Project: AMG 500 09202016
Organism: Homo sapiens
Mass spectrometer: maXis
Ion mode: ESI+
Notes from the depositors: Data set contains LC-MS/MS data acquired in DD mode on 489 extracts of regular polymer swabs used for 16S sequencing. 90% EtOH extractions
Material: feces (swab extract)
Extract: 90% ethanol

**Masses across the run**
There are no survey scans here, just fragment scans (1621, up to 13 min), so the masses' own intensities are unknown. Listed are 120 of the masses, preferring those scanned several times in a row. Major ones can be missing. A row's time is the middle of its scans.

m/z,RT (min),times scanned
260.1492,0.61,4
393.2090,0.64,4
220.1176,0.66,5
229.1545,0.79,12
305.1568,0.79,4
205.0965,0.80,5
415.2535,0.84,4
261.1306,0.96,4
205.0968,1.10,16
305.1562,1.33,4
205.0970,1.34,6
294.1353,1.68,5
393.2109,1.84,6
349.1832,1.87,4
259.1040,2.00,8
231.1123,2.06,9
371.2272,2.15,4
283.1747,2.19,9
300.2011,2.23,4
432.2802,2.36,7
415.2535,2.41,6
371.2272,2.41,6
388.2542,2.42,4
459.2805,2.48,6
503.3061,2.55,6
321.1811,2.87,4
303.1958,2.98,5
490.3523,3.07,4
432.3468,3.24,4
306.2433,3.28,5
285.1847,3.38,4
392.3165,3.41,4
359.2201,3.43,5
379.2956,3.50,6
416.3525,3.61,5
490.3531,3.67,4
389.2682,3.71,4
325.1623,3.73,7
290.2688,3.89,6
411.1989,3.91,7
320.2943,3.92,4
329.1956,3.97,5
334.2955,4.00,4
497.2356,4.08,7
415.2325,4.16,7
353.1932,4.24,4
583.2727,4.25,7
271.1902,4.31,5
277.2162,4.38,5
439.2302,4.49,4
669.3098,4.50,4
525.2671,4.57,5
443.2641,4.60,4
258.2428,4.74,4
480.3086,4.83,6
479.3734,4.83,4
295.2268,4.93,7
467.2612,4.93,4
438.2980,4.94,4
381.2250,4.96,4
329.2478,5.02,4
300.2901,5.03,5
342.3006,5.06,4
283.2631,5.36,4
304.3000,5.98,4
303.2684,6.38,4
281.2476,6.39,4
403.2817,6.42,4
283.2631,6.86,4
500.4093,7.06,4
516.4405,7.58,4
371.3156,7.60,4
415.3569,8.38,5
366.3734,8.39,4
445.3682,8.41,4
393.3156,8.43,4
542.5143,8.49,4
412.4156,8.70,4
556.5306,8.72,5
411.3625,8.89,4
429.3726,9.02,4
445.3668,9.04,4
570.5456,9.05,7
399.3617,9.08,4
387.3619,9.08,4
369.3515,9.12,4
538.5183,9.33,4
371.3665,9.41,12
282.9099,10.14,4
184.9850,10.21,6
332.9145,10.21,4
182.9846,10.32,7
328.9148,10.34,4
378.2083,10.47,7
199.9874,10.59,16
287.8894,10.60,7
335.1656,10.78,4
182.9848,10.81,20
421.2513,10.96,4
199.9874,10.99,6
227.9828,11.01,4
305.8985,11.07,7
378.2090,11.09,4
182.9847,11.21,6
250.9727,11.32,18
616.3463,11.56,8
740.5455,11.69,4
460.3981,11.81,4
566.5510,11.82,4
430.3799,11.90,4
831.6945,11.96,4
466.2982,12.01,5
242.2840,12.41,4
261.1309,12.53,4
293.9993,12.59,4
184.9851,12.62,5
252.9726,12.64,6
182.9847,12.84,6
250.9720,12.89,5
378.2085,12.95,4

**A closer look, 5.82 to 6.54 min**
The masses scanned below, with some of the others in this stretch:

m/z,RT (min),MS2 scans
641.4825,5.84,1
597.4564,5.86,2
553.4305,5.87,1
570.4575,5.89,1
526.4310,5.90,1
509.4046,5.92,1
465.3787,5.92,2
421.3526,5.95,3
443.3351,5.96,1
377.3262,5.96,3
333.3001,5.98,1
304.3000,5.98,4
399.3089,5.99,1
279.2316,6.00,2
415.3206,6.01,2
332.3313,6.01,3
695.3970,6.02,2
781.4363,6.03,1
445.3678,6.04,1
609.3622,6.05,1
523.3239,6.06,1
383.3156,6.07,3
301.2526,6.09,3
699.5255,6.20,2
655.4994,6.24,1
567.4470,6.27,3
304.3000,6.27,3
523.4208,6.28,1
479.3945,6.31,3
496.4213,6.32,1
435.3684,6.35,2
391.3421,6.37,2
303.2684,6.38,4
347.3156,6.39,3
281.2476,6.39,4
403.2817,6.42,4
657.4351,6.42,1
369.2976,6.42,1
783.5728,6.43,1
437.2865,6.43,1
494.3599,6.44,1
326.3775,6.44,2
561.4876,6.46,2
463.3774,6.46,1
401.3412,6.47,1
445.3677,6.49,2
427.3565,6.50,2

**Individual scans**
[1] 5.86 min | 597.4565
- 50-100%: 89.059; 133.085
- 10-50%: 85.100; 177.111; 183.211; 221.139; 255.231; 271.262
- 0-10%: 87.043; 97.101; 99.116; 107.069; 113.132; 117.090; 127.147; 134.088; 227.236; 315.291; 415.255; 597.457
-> Ion C31H65O10+, likely [M+H]+ of C31H64O10; structure open. Class: Organooxygen compounds.
Assigned peaks: 85.100 C6H13+; 87.043 C4H7O2+; 89.059 C4H9O2+; 97.101 C7H13+; 99.116 C7H15+; 107.069 C4H11O3+; 113.132 C8H17+; 117.090 C6H13O2+; 127.147 C9H19+; 133.085 C6H13O3+; 177.111 C8H17O4+; 227.236 C15H31O+; 255.231 C16H31O2+; 271.262 C17H35O2+; 597.457 C31H65O10+ (precursor)
Structure candidates for C31H64O10 [M+H]+, most likely first: 0.19 CCCCCCCCCCCCCOCCOCCOCCOCCOCCOCCOCCOCCOCCO; 0.05 CC(C)CCCCCCCCCCOCCOCCOCCOCCOCCOCCOCCOCCOCCO; 0.04 CCCCCCCCCCC(C)COCCOCCOCCOCCOCCOCCOCCOCCOCCO; 0.72 none of these

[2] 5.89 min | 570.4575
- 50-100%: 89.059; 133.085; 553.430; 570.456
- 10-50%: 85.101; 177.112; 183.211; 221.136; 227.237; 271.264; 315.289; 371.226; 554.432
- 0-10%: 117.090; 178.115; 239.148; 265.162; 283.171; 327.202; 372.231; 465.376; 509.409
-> Ion C29H64NO9+, likely [M+NH4]+ of C29H60O9; structure open. Class: Organooxygen compounds.
Assigned peaks: 85.101 C6H13+; 89.059 C4H9O2+; 117.090 C6H13O2+; 133.085 C6H13O3+; 177.112 C8H17O4+; 221.136 C10H21O5+; 239.148 C10H23O6+; 265.162 C12H25O6+; 371.226 C16H35O9+ (loss of C13H29N); 465.376 C25H53O7+ (loss of C4H11NO2); 553.430 C29H61O9+ (loss of NH3); 570.456 C29H64NO9+ (precursor)
Structure candidates for C29H60O9 [M+NH4]+, most likely first: 0.33 CCCCCCCCCCCCCOCCOCCOCCOCCOCCOCCOCCOCCO; 0.07 CC(C)CCCCCCCCCCOCCOCCOCCOCCOCCOCCOCCOCCO; 0.60 none of these

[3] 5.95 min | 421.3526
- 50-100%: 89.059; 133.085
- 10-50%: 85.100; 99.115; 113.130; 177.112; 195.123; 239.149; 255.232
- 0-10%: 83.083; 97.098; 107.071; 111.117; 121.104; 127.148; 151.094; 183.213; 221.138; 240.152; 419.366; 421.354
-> Ion C23H49O6+, likely [M+H]+ of C23H48O6; structure open. This scan alone may not settle the call.
Assigned peaks: 85.100 C6H13+; 127.148 C9H19+; 421.354 C23H49O6+ (precursor)
Structure candidates for C23H48O6 [M+H]+, most likely first: 0.10 2-[2-[2-[2-(2-tridecoxyethoxy)ethoxy]ethoxy]ethoxy]ethanol, CCCCCCCCCCCCCOCCOCCOCCOCCOCCO; 0.90 none of these

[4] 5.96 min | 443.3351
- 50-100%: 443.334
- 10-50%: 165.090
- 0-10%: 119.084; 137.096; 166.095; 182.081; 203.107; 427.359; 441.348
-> Appears at about the same time as scan 3, and together they fit one molecule, C23H48O6, as [M+H]+ there and [M+Na]+ here. So this ion is probably C23H48NaO6+.
Assigned peaks: 137.096 C9H13O+; 165.090 C10H13O2+; 443.334 C23H48NaO6+ (precursor)

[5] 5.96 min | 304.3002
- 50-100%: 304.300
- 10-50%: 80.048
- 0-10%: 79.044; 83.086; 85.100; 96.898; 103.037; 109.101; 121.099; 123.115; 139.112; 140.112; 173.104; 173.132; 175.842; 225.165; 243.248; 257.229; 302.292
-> Low-mass fragments fit 80.048 C5H6N+. Ranked ion formulas (unconfirmed): C21H38N+ 0.21. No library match.

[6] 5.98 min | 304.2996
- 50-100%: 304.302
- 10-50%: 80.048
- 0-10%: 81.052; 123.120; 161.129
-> Low-mass fragments fit 80.048 C5H6N+. Ranked ion formulas (unconfirmed): C21H38N+ 0.20. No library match.

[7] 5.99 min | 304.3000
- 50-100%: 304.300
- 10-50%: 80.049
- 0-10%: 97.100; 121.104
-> Composition C21H38N+; not identified further. Class: Pyridines and derivatives. This scan alone may not settle the call.
Assigned peaks: 80.049 C5H6N+; 97.100 C7H13+; 304.300 C21H38N+ (precursor)

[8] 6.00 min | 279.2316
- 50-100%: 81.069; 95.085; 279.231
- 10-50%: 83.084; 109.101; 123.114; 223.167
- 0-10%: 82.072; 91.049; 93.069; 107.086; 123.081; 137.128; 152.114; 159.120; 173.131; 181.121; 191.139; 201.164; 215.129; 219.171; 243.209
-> Ion C18H31O2+, likely [M+H]+ of C18H30O2; structure open. This scan alone may not settle the call.
Assigned peaks: 81.069 C6H9+ (loss of C12H22O2); 83.084 C6H11+ (loss of C12H20O2); 93.069 C7H9+ (loss of C11H22O2); 95.085 C7H11+ (loss of C11H20O2); 109.101 C8H13+ (loss of C10H18O2); 181.121 C11H17O2+ (loss of C7H14); 243.209 C18H27+ (loss of 2 H2O); 279.231 C18H31O2+ (precursor)

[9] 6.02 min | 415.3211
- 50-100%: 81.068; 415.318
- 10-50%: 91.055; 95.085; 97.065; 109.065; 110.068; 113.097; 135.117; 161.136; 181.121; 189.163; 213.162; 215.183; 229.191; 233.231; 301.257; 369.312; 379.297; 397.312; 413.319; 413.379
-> Mass differences fit 2 H2O to 379.297. Low-mass fragments fit 109.065 C7H9O+, 97.065 C6H9O+, 95.085 C7H11+. No confident formula. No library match.

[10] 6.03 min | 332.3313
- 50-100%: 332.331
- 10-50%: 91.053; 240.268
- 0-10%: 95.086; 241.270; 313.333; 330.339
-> Tentatively Benzyl-dimethyl-tetradecylammonium, CCCCCCCCCCCCCC[N+](C)(C)Cc1ccccc1 or a related isomer (C23H42N, [M]+). Class: Benzene and substituted derivatives. This scan alone may not settle the call.
Assigned peaks: 91.053 C7H7+; 240.268 C16H34N+ (loss of C7H8); 332.331 C23H42N+ (precursor)

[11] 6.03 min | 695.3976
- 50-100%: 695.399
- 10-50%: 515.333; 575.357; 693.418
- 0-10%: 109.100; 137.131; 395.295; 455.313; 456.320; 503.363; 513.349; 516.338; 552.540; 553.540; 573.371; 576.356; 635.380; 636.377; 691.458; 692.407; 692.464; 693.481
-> Mass differences fit C6H12O6 to 515.333. Low-mass fragments fit 137.131 C10H17+, 109.100 C8H13+. No confident formula. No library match.

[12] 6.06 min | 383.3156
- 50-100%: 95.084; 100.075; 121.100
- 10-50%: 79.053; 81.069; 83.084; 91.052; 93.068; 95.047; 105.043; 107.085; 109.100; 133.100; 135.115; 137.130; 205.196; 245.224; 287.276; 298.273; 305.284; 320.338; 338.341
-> Composition C23H43O4+; not identified further.

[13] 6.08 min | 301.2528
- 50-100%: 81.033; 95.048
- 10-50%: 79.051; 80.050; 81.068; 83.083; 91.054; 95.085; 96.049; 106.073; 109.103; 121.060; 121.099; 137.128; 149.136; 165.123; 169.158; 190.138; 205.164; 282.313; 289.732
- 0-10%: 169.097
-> Ion formula probably C21H33O+. Much of the strong signal is not assigned to this ion.

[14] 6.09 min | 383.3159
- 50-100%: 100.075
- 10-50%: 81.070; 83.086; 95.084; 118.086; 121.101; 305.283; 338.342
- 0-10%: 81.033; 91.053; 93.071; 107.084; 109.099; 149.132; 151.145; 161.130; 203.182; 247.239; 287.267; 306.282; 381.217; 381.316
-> Ion formula probably C23H43O4+. This scan alone may not settle the call. Much of the strong signal is not assigned to this ion.

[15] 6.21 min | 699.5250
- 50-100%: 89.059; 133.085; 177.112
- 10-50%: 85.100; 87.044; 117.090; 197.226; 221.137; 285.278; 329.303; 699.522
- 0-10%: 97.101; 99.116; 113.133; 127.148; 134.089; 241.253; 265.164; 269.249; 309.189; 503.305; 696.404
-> Ion C36H75O12+, likely [M+H]+ of C36H74O12; structure open. Class: Organooxygen compounds.
Assigned peaks: 85.100 C6H13+; 87.044 C4H7O2+; 89.059 C4H9O2+; 97.101 C7H13+; 99.116 C7H15+; 113.133 C8H17+; 117.090 C6H13O2+; 127.148 C9H19+; 133.085 C6H13O3+; 177.112 C8H17O4+; 197.226 C14H29+; 221.137 C10H21O5+; 265.164 C12H25O6+; 285.278 C18H37O2+; 309.189 C14H29O7+; 329.303 C20H41O3+; 503.305 C22H47O12+ (loss of C14H28); 699.522 C36H75O12+ (precursor)
Structure candidates for C36H74O12 [M+H]+, most likely first: 0.47 CCCCCCCCCCCCCCOCCOCCOCCOCCOCCOCCOCCOCCOCCOCCOCCO; 0.53 none of these

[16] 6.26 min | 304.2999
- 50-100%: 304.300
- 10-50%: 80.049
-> [M]+ of C21H38N; probably Cetylpyridinium, CCCCCCCCCCCCCCCC[n+]1ccccc1 or a near isomer. Class: Pyridines and derivatives.
Assigned peaks: 80.049 C5H6N+; 304.300 C21H38N+ (precursor)

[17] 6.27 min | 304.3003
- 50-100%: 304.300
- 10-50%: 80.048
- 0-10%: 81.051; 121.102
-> Low-mass fragments fit 80.048 C5H6N+. Ranked ion formulas (unconfirmed): C21H38N+ 0.70. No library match.

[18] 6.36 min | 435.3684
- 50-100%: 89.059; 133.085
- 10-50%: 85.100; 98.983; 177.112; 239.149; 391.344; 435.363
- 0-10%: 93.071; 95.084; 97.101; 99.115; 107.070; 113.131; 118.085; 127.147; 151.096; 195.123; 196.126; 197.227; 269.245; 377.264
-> Ion C24H51O6+, likely [M+H]+ of C24H50O6; structure open. Class: Organooxygen compounds.
Assigned peaks: 85.100 C6H13+; 95.084 C7H11+; 97.101 C7H13+; 107.070 C4H11O3+; 113.131 C8H17+; 127.147 C9H19+; 151.096 C6H15O4+; 435.363 C24H51O6+ (precursor)
Structure candidates for C24H50O6 [M+H]+, most likely first: 0.47 CCCCCCCCCCCCCCOCCOCCOCCOCCOCCO; 0.53 none of these

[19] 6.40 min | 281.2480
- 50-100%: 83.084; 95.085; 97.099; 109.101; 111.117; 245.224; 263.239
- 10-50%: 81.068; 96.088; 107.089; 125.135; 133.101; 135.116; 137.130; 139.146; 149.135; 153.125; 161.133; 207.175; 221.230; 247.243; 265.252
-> Composition C18H33O2+; not identified further. This scan alone may not settle the call.

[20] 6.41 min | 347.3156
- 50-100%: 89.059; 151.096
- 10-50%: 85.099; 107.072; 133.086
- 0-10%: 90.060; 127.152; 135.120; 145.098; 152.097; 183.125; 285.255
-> Ion formula probably C20H43O4+. This ion alone may not settle the call.
Assigned peaks: 151.096 C6H15O4+ (loss of C14H28)

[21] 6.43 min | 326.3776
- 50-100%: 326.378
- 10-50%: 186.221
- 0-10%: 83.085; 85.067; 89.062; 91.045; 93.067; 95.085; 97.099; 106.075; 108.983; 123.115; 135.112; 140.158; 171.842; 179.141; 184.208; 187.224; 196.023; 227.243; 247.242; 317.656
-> Tentatively Didecyl-dimethylammonium, CCCCCCCCCC[N+](C)(C)CCCCCCCCCC or a related isomer (C22H48N, [M]+). Class: Organonitrogen compounds.
Assigned peaks: 83.085 C6H11+; 186.221 C12H28N+ (loss of C10H20); 326.378 C22H48N+ (precursor)

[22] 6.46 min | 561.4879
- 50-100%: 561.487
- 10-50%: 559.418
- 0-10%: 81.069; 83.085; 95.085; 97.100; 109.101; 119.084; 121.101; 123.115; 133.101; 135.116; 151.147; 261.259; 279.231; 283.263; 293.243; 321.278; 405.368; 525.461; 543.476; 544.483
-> Ion formula probably C36H65O4+.

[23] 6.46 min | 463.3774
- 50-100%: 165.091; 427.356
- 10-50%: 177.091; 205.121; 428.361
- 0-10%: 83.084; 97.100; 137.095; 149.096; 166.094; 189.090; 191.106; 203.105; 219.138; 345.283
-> Tentatively Cc1c(C)c2c(c(C)c1O)CCC(C)(CCCC(C)CCCC(C)(O)CCCC(C)(C)O)O2 or a related isomer (C29H50O4, [M+H]+). Class: Prenol lipids.
Assigned peaks: 83.084 C6H11+; 97.100 C7H13+; 137.095 C9H13O+; 149.096 C10H13O+; 165.091 C10H13O2+; 189.090 C12H13O2+; 203.105 C13H15O2+; 205.121 C13H17O2+; 427.356 C29H47O2+ (loss of 2 H2O)
Structure candidates for C29H50O4 [M+H]+, most likely first: 0.37 Cc1c(C)c2c(c(C)c1O)CCC(C)(CCCC(C)CCCC(C)(O)CCCC(C)(C)O)O2; 0.10 CC1=C(C)C(=O)C(CCC(C)(O)CCCC(C)CCCC(C)CCCC(C)(C)O)=C(C)C1=O; 0.09 Cc1c(C)c2c(c(C)c1O)CCC(C)(CCCC(C)CC(O)CC(C)CCCC(C)(C)O)O2; 0.04 Cc1c(C)c2c(c(C)c1O)CC(O)C(C)(CCCC(C)CCCC(C)CCCC(C)CO)O2 (in silico); 0.40 none of these

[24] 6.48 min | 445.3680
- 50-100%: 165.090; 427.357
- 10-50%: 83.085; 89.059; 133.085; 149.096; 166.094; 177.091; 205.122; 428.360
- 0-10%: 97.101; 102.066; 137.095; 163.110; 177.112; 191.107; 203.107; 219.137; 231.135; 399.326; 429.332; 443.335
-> Ion C29H49O3+, likely [M+H]+ of C29H48O3; structure open. Class: Prenol lipids. This scan alone may not settle the call.
Assigned peaks: 83.085 C6H11+; 97.101 C7H13+; 137.095 C9H13O+; 149.096 C10H13O+; 163.110 C11H15O+; 165.090 C10H13O2+; 177.091 C11H13O2+; 205.122 C13H17O2+; 219.137 C14H19O2+; 429.332 C28H45O3+ (loss of CH4)
Structure candidates for C29H48O3 [M+H]+, most likely first: 0.05 Cc1c(C)c2c(c(C)c1O)CCC(C)(C(=O)CCC(C)CCCC(C)CCCC(C)C)O2 (in silico); 0.05 Cc1c(C)c2c(c(C)c1O)CC(=O)C(C)(CCCC(C)CCCC(C)CCCC(C)C)O2; 0.90 none of these

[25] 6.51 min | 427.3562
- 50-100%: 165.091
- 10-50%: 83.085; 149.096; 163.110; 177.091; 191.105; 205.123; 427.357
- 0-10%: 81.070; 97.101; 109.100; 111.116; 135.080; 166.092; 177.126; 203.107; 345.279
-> Appears at about the same time as scan 23, and together they fit one molecule, C29H50O4, as [M+H]+ there and [M+H-2H2O]+ here. That would make the ion C29H47O2+.
Assigned peaks: 81.070 C6H9+; 83.085 C6H11+; 97.101 C7H13+; 109.100 C8H13+; 111.116 C8H15+; 135.080 C9H11O+; 149.096 C10H13O+; 163.110 C11H15O+; 165.091 C10H13O2+; 177.126 C12H17O+; 191.105 C12H15O2+; 427.357 C29H47O2+ (precursor)
Structure candidates for C29H46O2 [M+H]+, most likely first: 0.37 CC(C)=CCCC(C)=CCCC(C)CCCC1(C)CCc2c(C)c(O)c(C)c(C)c2O1; 0.63 none of these

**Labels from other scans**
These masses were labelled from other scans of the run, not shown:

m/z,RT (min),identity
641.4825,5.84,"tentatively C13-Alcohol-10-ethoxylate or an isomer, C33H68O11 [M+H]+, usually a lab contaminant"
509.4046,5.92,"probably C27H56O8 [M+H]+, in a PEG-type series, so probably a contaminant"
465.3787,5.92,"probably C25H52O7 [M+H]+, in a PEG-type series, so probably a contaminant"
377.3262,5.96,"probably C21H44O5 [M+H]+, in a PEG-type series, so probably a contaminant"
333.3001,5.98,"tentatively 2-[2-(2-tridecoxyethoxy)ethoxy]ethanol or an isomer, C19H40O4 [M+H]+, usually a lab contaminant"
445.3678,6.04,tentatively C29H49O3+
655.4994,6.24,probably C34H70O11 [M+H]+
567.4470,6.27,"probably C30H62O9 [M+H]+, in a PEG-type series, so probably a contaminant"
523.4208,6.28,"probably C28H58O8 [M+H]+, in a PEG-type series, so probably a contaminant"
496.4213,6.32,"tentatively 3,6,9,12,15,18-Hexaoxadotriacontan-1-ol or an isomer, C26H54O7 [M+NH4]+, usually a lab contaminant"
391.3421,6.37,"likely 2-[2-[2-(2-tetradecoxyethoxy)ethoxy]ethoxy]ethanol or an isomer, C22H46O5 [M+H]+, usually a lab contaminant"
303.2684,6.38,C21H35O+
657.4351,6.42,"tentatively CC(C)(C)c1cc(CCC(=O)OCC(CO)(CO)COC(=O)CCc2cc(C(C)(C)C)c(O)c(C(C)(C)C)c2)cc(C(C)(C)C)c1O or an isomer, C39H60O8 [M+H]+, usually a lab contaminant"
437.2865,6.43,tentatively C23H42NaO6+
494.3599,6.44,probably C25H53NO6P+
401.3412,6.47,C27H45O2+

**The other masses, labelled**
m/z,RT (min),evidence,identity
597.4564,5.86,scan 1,"probably C31H64O10 [M+H]+, in a PEG-type series, so probably a contaminant"
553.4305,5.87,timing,probably [M+H]+ of the molecule that gives 570.4575 (C29H60O9)
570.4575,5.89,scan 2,probably C29H60O9 [M+NH4]+
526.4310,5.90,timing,"probably [M+NH4]+ of the molecule that gives 509.4046 (C27H56O8), in a PEG-type series, so probably a contaminant"
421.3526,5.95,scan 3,"probably C23H48O6 [M+H]+, in a PEG-type series, so probably a contaminant"
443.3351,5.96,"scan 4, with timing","probably [M+Na]+ of the molecule that gives 421.3526 (C23H48O6), in a PEG-type series, so probably a contaminant"
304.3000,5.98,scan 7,probably C21H38N+
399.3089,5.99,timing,"probably [M+Na]+ of the molecule that gives 377.3262 (C21H44O5), in a PEG-type series, so probably a contaminant"
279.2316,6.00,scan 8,probably C18H30O2 [M+H]+
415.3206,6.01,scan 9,unknown
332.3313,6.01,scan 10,"tentatively Benzyl-dimethyl-tetradecylammonium or an isomer, C23H42N [M]+, usually a lab contaminant"
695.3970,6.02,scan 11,unknown
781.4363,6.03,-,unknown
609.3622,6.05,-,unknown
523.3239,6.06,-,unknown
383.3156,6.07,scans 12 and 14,probably C23H43O4+
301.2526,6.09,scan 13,tentatively C21H33O+ (the spectrum may be mixed)
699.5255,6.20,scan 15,probably C36H74O12 [M+H]+
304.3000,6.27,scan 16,"likely Cetylpyridinium or an isomer, C21H38N [M]+, usually a lab contaminant"
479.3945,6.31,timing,"probably [M+H]+ of the molecule that gives 496.4213 (tentatively 3,6,9,12,15,18-Hexaoxadotriacontan-1-ol or an isomer), usually a lab contaminant"
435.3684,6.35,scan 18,"probably C24H50O6 [M+H]+, in a PEG-type series, so probably a contaminant"
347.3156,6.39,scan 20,"tentatively C20H43O4+, in a PEG-type series, so probably a contaminant"
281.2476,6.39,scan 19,probably C18H33O2+
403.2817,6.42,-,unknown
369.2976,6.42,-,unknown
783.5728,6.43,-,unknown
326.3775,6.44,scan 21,"tentatively Didecyl-dimethylammonium or an isomer, C22H48N [M]+, usually a lab contaminant"
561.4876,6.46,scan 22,tentatively C36H65O4+
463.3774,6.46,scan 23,"tentatively Cc1c(C)c2c(c(C)c1O)CCC(C)(CCCC(C)CCCC(C)(O)CCCC(C)(C)O)O2 or an isomer, C29H50O4 [M+H]+"
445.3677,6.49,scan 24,probably C29H48O3 [M+H]+
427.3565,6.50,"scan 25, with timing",probably [M+H-2H2O]+ of the molecule that gives 463.3774 (C29H50O4)

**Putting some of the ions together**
- At 5.89 min, 2 masses probably come from one molecule, C29H60O9: 570.4575 [M+NH4]+ and 553.4305 [M+H]+.
- At 5.92 min, 2 masses probably come from one molecule, C27H56O8, in a PEG-type series, so probably a contaminant: 509.4046 [M+H]+ and 526.4310 [M+NH4]+.
- At 5.95 min, 2 masses probably come from one molecule, C23H48O6, in a PEG-type series, so probably a contaminant: 421.3526 [M+H]+ and 443.3351 [M+Na]+.
- At 5.96 min, 2 masses probably come from one molecule, C21H44O5, in a PEG-type series, so probably a contaminant: 377.3262 [M+H]+ and 399.3089 [M+Na]+.
- At 6.32 min, 2 masses probably come from one molecule, tentatively 3,6,9,12,15,18-Hexaoxadotriacontan-1-ol or an isomer (C26H54O7), usually a lab contaminant: 496.4213 [M+NH4]+ and 479.3945 [M+H]+.
- At 6.46 min, 2 masses probably come from one molecule, tentatively Cc1c(C)c2c(c(C)c1O)CCC(C)(CCCC(C)CCCC(C)(O)CCCC(C)(C)O)O2 or an isomer (C29H50O4): 463.3774 [M+H]+ and 427.3565 [M+H-2H2O]+.